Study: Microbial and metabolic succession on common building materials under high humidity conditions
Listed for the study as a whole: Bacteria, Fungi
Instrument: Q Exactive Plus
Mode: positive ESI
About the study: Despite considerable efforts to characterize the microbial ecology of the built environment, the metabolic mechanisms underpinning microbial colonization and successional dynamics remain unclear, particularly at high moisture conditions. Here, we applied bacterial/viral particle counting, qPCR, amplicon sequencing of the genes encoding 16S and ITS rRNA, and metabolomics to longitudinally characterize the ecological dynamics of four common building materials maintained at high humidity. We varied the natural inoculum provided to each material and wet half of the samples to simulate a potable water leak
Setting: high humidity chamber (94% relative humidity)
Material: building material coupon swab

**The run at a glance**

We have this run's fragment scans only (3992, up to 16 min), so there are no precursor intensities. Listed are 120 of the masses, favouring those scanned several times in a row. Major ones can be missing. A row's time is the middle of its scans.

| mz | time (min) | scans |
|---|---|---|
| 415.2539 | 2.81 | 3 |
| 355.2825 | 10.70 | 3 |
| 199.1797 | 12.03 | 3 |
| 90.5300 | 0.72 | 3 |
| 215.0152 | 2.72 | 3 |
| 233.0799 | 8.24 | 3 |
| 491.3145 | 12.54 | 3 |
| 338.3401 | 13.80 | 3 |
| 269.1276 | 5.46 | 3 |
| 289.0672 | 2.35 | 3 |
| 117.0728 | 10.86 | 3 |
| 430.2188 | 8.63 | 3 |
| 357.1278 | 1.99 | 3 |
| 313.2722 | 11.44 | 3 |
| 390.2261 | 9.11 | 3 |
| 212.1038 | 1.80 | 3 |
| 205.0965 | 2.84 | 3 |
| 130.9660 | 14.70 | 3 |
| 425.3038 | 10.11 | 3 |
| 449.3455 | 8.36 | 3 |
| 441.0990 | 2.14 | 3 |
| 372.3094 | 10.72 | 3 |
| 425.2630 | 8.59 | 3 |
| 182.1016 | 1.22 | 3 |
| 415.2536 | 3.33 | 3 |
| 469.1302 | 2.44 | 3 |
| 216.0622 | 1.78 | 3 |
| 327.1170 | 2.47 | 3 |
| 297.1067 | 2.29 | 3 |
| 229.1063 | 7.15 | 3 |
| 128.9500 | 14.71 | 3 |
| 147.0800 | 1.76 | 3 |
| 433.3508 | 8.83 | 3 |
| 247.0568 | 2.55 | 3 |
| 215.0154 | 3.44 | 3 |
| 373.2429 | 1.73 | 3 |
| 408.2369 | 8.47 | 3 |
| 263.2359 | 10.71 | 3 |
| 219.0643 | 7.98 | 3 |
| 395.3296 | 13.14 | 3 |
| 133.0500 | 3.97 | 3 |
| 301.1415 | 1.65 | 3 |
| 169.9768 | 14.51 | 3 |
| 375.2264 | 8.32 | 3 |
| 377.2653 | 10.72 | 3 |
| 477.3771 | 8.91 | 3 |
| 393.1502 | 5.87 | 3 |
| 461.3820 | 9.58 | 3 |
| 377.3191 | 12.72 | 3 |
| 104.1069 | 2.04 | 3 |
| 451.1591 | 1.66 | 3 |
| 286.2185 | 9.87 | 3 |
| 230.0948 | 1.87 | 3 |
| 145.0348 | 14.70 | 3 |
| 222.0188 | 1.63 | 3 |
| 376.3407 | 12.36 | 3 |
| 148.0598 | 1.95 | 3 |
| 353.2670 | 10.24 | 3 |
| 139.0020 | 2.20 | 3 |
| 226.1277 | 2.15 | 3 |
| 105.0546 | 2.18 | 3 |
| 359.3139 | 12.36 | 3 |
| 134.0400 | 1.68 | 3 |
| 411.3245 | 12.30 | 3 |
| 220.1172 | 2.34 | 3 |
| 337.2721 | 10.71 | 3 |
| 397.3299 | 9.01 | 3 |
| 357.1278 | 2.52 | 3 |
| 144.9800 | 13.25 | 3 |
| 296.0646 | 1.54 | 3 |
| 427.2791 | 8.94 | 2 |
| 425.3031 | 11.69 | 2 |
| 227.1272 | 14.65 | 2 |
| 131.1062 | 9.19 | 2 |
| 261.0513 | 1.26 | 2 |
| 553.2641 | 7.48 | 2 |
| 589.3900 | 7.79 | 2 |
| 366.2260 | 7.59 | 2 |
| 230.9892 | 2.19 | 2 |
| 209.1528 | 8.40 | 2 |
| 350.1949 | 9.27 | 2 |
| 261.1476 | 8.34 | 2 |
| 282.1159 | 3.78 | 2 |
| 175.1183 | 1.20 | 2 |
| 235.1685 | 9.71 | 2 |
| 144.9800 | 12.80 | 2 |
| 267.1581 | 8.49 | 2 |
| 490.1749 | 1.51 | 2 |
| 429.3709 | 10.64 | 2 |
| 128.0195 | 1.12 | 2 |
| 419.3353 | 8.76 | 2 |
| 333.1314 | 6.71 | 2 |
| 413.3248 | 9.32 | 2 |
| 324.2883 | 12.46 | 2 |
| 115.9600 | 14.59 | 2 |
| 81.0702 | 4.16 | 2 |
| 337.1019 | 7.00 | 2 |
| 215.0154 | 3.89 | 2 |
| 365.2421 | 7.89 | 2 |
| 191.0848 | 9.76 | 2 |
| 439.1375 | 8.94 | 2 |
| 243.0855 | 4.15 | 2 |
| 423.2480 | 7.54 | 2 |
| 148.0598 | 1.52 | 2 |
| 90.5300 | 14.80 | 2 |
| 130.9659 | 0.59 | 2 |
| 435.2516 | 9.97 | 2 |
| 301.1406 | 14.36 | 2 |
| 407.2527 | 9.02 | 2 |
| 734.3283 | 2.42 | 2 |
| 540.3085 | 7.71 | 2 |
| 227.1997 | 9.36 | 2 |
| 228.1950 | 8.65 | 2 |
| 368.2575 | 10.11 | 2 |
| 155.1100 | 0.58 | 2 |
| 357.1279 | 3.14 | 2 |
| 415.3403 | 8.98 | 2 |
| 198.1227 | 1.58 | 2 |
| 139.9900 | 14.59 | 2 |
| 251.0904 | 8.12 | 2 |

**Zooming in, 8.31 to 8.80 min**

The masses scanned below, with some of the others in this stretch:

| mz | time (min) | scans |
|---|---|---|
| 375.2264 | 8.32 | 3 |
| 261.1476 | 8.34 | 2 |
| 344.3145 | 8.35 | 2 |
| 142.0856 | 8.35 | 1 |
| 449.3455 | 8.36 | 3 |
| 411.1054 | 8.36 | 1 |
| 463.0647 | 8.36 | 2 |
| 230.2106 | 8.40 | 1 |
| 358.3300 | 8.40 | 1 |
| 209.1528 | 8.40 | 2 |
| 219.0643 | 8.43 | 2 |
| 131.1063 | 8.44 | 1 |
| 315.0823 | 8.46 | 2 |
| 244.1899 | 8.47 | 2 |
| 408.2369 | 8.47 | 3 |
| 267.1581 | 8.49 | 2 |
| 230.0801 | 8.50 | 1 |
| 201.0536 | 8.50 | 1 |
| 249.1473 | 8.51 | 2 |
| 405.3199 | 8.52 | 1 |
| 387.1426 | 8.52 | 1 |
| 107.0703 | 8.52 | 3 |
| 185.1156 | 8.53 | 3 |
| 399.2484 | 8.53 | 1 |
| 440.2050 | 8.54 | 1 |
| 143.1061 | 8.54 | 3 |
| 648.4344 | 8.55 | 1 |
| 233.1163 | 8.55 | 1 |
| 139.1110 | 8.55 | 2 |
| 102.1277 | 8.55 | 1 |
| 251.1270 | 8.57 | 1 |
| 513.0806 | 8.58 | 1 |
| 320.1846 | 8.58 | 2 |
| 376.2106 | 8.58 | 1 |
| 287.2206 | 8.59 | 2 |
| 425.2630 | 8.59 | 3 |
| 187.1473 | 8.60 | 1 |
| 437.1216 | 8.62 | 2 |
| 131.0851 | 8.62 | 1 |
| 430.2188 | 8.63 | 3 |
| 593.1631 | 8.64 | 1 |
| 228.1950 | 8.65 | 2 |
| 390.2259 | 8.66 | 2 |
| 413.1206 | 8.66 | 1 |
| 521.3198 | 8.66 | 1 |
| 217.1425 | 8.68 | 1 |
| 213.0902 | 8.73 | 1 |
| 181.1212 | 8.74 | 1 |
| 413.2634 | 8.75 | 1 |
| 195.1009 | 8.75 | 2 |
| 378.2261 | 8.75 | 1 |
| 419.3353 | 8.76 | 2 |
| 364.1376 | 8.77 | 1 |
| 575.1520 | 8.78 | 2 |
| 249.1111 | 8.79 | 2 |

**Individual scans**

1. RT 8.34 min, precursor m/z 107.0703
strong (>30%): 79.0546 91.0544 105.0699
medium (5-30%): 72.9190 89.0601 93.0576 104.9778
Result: Ion C4H11O3+, likely [M+H]+ of C4H10O3; structure open.

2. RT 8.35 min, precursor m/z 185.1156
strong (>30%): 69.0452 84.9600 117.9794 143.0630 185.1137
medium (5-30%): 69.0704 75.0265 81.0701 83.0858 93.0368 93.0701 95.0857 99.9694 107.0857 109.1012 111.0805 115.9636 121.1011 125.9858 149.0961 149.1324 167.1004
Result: Neutral losses: 2 H2O to 149.0961, CH2O2 + H2O to 121.1011. Low-mass fragments fit 121.1011 C9H13+, 111.0805 C7H11O+, 109.1012 C8H13+, 107.0857 C8H11+, 95.0857 C7H11+, 93.0701 C7H9+, 83.0858 C6H11+, 81.0701 C6H9+.

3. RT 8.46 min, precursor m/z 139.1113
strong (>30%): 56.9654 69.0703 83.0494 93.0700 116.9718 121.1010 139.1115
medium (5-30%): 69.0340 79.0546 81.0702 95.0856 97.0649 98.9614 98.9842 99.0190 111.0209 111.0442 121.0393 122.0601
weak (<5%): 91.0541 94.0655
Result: The ion is C9H15O+.
Annotated peaks: 139.1115 C9H15O+ (precursor); 121.1010 C9H13+ loss of H2O; 97.0649 C6H9O+ loss of C3H6; 95.0856 C7H11+ loss of C2H4O; 93.0700 C7H9+ loss of C2H6O; 91.0541 C7H7+; 83.0494 C5H7O+ loss of C4H8; 81.0702 C6H9+ loss of C3H6O; 79.0546 C6H7+ loss of C3H8O; 69.0703 C5H9+ loss of C4H6O; 69.0340 C4H5O+ loss of C5H10

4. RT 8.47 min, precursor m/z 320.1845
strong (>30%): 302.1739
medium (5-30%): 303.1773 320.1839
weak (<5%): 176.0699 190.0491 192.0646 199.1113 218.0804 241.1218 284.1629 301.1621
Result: The ion is C18H26NO4+.
Annotated peaks: 320.1839 C18H26NO4+ (precursor); 302.1739 C18H24NO3+ loss of H2O; 218.0804 C12H12NO3+

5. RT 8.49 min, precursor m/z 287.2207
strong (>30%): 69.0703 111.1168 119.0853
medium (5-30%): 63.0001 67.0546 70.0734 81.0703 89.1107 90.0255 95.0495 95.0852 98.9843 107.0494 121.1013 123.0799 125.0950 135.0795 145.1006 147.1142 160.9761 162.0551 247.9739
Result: [M+H]+ of C16H30O4, probably 2,2,4-Trimethyl-1,3-pentadienol diisobutyrate, CC(C)C(=O)OCC(C)(C)C(OC(=O)C(C)C)C(C)C.
Possible structures for C16H30O4 [M+H]+ (probability): 2,2,4-Trimethyl-1,3-pentadienol diisobutyrate, CC(C)C(=O)OCC(C)(C)C(OC(=O)C(C)C)C(C)C 0.77; other 0.23
Annotated peaks: 145.1006 C11H13+; 135.0795 C9H11O+; 125.0950 C8H13O+; 123.0799 C8H11O+; 121.1013 C9H13+; 119.0853 C9H11+; 111.1168 C8H15+; 107.0494 C7H7O+; 95.0852 C7H11+; 95.0495 C6H7O+; 81.0703 C6H9+; 69.0703 C5H9+; 67.0546 C5H7+

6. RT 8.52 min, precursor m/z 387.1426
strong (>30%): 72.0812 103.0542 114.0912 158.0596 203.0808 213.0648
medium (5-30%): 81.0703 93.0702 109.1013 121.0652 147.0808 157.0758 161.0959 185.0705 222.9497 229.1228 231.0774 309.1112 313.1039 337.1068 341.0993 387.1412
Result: The ion is C21H23O7+. A better scan would help confirm this. Much of the strong signal is not assigned to this ion.

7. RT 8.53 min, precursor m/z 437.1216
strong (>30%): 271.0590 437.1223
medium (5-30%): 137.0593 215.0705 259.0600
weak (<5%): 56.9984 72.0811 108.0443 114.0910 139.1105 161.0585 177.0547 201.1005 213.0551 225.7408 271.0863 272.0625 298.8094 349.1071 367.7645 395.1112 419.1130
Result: Ion formula probably C24H21O8+. A better scan would help confirm this.
Possible structures for C24H20O8 [M+H]+ (probability): Kielcorin, COc1cc(C2Oc3c(OC)cc4c(=O)c5ccccc5oc4c3OC2CO)ccc1O 0.17; other 0.83
Annotated peaks: 437.1223 C24H21O8+ (precursor); 419.1130 C24H19O7+ loss of H2O; 395.1112 C22H19O7+ loss of C2H2O; 349.1071 C21H17O5+ loss of C3H4O3; 271.0590 C15H11O5+; 259.0600 C14H11O5+; 215.0705 C13H11O3+; 213.0551 C13H9O3+; 177.0547 C10H9O3+; 137.0593 C8H9O2+

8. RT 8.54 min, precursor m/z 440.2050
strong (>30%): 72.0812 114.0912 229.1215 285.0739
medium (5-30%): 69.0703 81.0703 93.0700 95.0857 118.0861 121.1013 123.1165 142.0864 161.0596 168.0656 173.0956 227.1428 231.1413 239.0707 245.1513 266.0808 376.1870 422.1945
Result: Ion formula probably C25H30NO6+.
Annotated peaks: 422.1945 C25H28NO5+ loss of H2O; 376.1870 C21H28O6+•; 266.0808 C16H12NO3+; 239.0707 C15H11O3+; 229.1215 C15H17O2+; 227.1428 C16H19O+; 173.0956 C12H13O+; 168.0656 C8H10NO3+; 161.0596 C10H9O2+; 142.0864 C7H12NO2+; 123.1165 C9H15+; 121.1013 C9H13+; 118.0861 C5H12NO2+; 114.0912 C6H12NO+; 95.0857 C7H11+; 93.0700 C7H9+; 81.0703 C6H9+; 72.0812 C4H10N+; 69.0703 C5H9+

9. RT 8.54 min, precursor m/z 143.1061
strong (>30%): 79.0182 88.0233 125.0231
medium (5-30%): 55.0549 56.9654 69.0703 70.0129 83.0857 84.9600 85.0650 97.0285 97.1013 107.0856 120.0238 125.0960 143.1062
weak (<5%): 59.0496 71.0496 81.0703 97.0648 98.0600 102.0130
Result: Ion C8H15O2+, likely [M+H]+ of C8H14O2; structure open. Much of the strong signal is not assigned to this ion.

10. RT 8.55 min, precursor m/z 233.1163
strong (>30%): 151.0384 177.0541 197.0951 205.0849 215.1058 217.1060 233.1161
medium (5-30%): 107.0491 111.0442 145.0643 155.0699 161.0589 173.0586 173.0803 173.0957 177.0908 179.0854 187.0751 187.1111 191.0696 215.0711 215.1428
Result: The ion is C14H17O3+.
Annotated peaks: 233.1161 C14H17O3+ (precursor); 215.1058 C14H15O2+ loss of H2O; 205.0849 C12H13O3+ loss of C2H4; 197.0951 C14H13O+ loss of 2 H2O; 191.0696 C11H11O3+ loss of C3H6; 187.1111 C13H15O+ loss of CH2O2; 187.0751 C12H11O2+ loss of C2H6O; 179.0854 C14H11+ loss of 3 H2O; 177.0908 C11H13O2+ loss of C3H4O; 177.0541 C10H9O3+ loss of C4H8; 173.0957 C12H13O+ loss of C2H4O2; 173.0586 C11H9O2+ loss of C3H8O; 161.0589 C10H9O2+ loss of C4H8O; 155.0699 C8H11O3+ loss of C6H6; 151.0384 C8H7O3+ loss of C6H10; 145.0643 C10H9O+ loss of C4H8O2; 111.0442 C6H7O2+; 107.0491 C7H7O+

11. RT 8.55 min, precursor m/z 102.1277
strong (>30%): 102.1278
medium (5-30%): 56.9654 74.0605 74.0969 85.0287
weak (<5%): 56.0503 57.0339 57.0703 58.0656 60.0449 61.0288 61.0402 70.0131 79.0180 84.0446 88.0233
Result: Ion C6H16N+, likely [M+H]+ of C6H15N; structure open.

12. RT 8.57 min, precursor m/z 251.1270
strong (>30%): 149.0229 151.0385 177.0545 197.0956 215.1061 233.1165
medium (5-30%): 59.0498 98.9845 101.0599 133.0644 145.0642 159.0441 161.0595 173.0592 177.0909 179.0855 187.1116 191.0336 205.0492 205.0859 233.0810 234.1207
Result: Ion C14H19O4+, likely [M+H]+ of C14H18O4; structure open.
Possible structures for C14H18O4 [M+H]+ (probability): 8-hydroxy-3-(4-hydroxypentyl)-3,4-dihydroisochromen-1-one, CC(O)CCCC1Cc2cccc(O)c2C(=O)O1 0.13; other 0.87
Annotated peaks: 233.1165 C14H17O3+ loss of H2O; 215.1061 C14H15O2+ loss of 2 H2O; 205.0859 C12H13O3+ loss of C2H6O; 197.0956 C14H13O+ loss of 3 H2O; 187.1116 C13H15O+ loss of CH2O2 + H2O; 179.0855 C14H11+; 177.0909 C11H13O2+ loss of C3H6O2; 177.0545 C10H9O3+ loss of C4H10O; 173.0592 C11H9O2+; 161.0595 C10H9O2+ loss of C4H10O2; 151.0385 C8H7O3+; 149.0229 C8H5O3+; 145.0642 C10H9O+; 133.0644 C9H9O+; 101.0599 C5H9O2+; 59.0498 C3H7O+

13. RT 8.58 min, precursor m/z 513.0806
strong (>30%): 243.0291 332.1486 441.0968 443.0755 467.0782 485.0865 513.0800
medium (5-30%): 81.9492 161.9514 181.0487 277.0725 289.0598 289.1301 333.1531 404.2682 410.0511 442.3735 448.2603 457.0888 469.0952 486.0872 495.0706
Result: Candidate ion formulas, none certain: C22H23Cl2N2O8+, score 0.19. Neutral losses: H2O to 495.0706, CO to 485.0865, CH2O2 to 467.0782.

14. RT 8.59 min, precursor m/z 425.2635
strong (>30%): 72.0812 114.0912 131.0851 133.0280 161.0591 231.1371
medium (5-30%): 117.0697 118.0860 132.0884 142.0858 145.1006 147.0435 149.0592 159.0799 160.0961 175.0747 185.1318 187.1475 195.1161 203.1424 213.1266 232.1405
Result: C22H33NO6, [M+NH4]+: Berkedrimane B or an isomer (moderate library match). CC(=O)NC(C(=O)OC1CCC(C)(C)C2CC=C3C(=O)OCC3(O)C12C)C(C)C.
Annotated peaks: 231.1371 C15H19O2+; 213.1266 C15H17O+; 195.1161 C15H15+; 187.1475 C14H19+; 185.1318 C14H17+; 175.0747 C11H11O2+; 161.0591 C10H9O2+; 160.0961 C7H14NO3+; 159.0799 C11H11O+; 149.0592 C9H9O2+; 147.0435 C9H7O2+; 145.1006 C11H13+; 142.0858 C7H12NO2+; 133.0280 C8H5O2+; 131.0851 C10H11+; 118.0860 C5H12NO2+; 117.0697 C9H9+; 114.0912 C6H12NO+; 72.0812 C4H10N+

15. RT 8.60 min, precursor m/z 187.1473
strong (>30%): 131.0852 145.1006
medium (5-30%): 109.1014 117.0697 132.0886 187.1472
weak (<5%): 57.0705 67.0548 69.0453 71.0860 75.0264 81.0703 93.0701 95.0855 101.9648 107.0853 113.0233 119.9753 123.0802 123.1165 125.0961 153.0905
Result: The ion is C14H19+.
Annotated peaks: 187.1472 C14H19+ (precursor); 145.1006 C11H13+ loss of C3H6; 131.0852 C10H11+ loss of C4H8; 117.0697 C9H9+ loss of C5H10; 109.1014 C8H13+ loss of C6H6; 71.0860 C5H11+; 57.0705 C4H9+

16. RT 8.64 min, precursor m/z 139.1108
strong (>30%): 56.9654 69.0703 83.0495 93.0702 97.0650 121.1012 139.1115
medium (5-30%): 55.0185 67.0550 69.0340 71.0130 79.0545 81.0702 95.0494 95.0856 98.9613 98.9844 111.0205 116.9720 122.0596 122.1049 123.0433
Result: The ion is C9H15O+.
Annotated peaks: 139.1115 C9H15O+ (precursor); 121.1012 C9H13+ loss of H2O; 97.0650 C6H9O+ loss of C3H6; 95.0856 C7H11+ loss of C2H4O; 95.0494 C6H7O+ loss of C3H8; 93.0702 C7H9+ loss of C2H6O; 83.0495 C5H7O+ loss of C4H8; 81.0702 C6H9+ loss of C3H6O; 79.0545 C6H7+ loss of C3H8O; 69.0703 C5H9+ loss of C4H6O; 69.0340 C4H5O+ loss of C5H10; 67.0550 C5H7+ loss of C4H8O; 55.0185 C3H3O+ loss of C6H12

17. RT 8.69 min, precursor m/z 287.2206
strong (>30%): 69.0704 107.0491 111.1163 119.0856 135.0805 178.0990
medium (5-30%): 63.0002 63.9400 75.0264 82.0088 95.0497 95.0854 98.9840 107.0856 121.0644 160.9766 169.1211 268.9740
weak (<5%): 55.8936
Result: [M+H]+ of C16H30O4, probably 2,2,4-Trimethyl-1,3-pentadienol diisobutyrate, CC(C)C(=O)OCC(C)(C)C(OC(=O)C(C)C)C(C)C.
Possible structures for C16H30O4 [M+H]+ (probability): 2,2,4-Trimethyl-1,3-pentadienol diisobutyrate, CC(C)C(=O)OCC(C)(C)C(OC(=O)C(C)C)C(C)C 0.78; other 0.22
Annotated peaks: 135.0805 C9H11O+; 121.0644 C8H9O+; 119.0856 C9H11+; 111.1163 C8H15+; 107.0856 C8H11+; 107.0491 C7H7O+; 95.0854 C7H11+; 95.0497 C6H7O+; 69.0704 C5H9+

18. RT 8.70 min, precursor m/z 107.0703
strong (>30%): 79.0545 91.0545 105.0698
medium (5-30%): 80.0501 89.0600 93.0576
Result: The ion is C4H11O3+. Much of the strong signal is not assigned to this ion.

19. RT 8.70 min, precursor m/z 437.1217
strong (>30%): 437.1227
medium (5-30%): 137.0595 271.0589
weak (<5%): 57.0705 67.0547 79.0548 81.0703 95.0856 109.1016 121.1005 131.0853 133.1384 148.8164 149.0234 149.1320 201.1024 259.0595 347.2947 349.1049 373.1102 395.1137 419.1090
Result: Ion formula probably C24H21O8+.
Possible structures for C24H20O8 [M+H]+ (probability): Kielcorin, COc1cc(C2Oc3c(OC)cc4c(=O)c5ccccc5oc4c3OC2CO)ccc1O 0.24; other 0.76
Annotated peaks: 437.1227 C24H21O8+ (precursor); 395.1137 C22H19O7+ loss of C2H2O; 271.0589 C15H11O5+; 259.0595 C14H11O5+; 149.0234 C8H5O3+; 137.0595 C8H9O2+; 131.0853 C10H11+; 121.1005 C9H13+; 109.1016 C8H13+; 95.0856 C7H11+; 81.0703 C6H9+; 79.0548 C6H7+; 67.0547 C5H7+; 57.0705 C4H9+

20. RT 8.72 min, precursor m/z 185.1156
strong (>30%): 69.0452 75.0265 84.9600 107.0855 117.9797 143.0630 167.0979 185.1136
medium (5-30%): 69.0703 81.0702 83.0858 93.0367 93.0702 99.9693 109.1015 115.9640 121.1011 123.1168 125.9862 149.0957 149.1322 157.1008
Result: Neutral losses: 2 H2O to 149.0957, CH2O2 + H2O to 121.1011. Low-mass fragments fit 123.1168 C9H15+, 121.1011 C9H13+, 107.0855 C8H11+, 93.0702 C7H9+, 83.0858 C6H11+, 81.0702 C6H9+.

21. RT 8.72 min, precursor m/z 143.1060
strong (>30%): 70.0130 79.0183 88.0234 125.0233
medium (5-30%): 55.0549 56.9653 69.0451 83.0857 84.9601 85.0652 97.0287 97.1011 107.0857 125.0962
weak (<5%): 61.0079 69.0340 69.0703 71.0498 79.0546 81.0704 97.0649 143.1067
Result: Ion C8H15O2+, likely [M+H]+ of C8H14O2; structure open. Much of the strong signal is not assigned to this ion.

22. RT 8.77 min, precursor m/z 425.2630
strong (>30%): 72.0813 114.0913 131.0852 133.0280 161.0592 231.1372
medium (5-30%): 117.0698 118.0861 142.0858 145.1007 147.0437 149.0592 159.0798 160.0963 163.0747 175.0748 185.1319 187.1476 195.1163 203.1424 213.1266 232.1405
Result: [M+NH4]+ of C22H33NO6. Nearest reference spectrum Berkedrimane B, CC(=O)NC(C(=O)OC1CCC(C)(C)C2CC=C3C(=O)OCC3(O)C12C)C(C)C; the fit is partial, so an isomer is as likely.
Annotated peaks: 231.1372 C15H19O2+; 213.1266 C15H17O+; 195.1163 C15H15+; 187.1476 C14H19+; 185.1319 C14H17+; 175.0748 C11H11O2+; 163.0747 C10H11O2+; 161.0592 C10H9O2+; 160.0963 C7H14NO3+; 159.0798 C11H11O+; 149.0592 C9H9O2+; 147.0437 C9H7O2+; 145.1007 C11H13+; 142.0858 C7H12NO2+; 133.0280 C8H5O2+; 131.0852 C10H11+; 118.0861 C5H12NO2+; 117.0698 C9H9+; 114.0913 C6H12NO+; 72.0813 C4H10N+

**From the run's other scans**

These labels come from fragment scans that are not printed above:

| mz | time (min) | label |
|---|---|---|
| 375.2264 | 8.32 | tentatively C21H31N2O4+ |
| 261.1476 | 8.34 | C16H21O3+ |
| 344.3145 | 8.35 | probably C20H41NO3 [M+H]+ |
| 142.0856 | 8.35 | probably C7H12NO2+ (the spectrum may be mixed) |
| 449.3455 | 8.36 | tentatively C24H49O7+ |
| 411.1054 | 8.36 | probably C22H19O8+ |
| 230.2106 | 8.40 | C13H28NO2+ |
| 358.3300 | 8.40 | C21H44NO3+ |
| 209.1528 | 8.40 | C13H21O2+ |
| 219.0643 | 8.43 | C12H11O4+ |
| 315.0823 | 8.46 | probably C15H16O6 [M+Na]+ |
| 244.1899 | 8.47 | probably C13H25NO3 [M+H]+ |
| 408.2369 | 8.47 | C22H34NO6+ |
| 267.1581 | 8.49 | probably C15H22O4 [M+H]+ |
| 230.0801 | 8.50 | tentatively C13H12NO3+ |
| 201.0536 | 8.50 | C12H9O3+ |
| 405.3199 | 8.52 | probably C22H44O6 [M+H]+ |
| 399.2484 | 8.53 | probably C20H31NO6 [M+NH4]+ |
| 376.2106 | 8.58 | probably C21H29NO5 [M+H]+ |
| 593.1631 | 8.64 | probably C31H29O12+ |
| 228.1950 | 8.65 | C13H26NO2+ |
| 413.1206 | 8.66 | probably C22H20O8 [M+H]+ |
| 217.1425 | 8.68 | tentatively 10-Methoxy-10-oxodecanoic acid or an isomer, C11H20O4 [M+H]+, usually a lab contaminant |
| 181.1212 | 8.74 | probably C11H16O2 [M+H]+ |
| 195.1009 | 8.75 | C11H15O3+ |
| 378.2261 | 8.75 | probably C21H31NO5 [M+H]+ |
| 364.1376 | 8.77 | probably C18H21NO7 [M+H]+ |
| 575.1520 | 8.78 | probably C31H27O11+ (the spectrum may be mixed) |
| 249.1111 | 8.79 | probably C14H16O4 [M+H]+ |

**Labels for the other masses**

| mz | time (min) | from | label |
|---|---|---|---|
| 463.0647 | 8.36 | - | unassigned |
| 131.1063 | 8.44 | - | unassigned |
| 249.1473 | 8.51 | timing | probably [M+H-H2O]+ of the molecule that gives 267.1581 (C15H22O4) |
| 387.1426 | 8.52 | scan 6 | probably C21H23O7+ (the spectrum may be mixed) |
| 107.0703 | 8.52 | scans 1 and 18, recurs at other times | probably C4H10O3 [M+H]+ (perhaps background, or a peak's tail) |
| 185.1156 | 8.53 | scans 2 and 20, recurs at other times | unassigned (perhaps background, or a peak's tail) |
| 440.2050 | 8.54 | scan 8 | tentatively C25H30NO6+ |
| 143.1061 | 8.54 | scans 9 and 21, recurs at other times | probably C8H14O2 [M+H]+ (the spectrum may be mixed) (perhaps background, or a peak's tail) |
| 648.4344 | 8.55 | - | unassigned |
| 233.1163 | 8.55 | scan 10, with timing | probably [M+H-H2O]+ of the molecule that gives 251.1270 (C14H18O4) |
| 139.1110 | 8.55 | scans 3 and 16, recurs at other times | C9H15O+ (perhaps background, or a peak's tail) |
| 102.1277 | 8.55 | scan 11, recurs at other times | probably C6H15N [M+H]+ (perhaps background, or a peak's tail) |
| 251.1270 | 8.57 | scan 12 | probably C14H18O4 [M+H]+ |
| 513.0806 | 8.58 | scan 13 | unassigned |
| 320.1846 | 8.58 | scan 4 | C18H26NO4+ |
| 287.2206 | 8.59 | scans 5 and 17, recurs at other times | likely 2,2,4-Trimethyl-1,3-pentadienol diisobutyrate, C16H30O4 [M+H]+, usually a lab contaminant (perhaps background, or a peak's tail) |
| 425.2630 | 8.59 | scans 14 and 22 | tentatively Berkedrimane B or an isomer, C22H33NO6 [M+NH4]+ |
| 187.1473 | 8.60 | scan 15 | C14H19+ |
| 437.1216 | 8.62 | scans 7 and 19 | tentatively C24H21O8+ |
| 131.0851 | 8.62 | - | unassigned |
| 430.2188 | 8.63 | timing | probably [M+Na]+ of the molecule that gives 425.2630 (tentatively Berkedrimane B or an isomer) |
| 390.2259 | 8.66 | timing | probably [M+H-H2O]+ of the molecule that gives 425.2630 (tentatively Berkedrimane B or an isomer) |
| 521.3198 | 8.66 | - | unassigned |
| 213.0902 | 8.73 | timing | probably [M+H-2H2O]+ of the molecule that gives 249.1111 (C14H16O4) |
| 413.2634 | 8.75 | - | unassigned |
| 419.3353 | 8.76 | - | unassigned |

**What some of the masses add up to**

- At 8.49 min, 2 masses probably come from one molecule, C15H22O4: 267.1581 [M+H]+ and 249.1473 [M+H-H2O]+.
- At 8.57 min, 2 masses probably come from one molecule, C14H18O4: 251.1270 [M+H]+ and 233.1163 [M+H-H2O]+.
- At 8.59 min, 3 masses probably come from one molecule, tentatively Berkedrimane B or an isomer (C22H33NO6): 425.2630 [M+NH4]+, 430.2188 [M+Na]+ and 390.2259 [M+H-H2O]+.
- At 8.79 min, 2 masses probably come from one molecule, C14H16O4: 249.1111 [M+H]+ and 213.0902 [M+H-2H2O]+.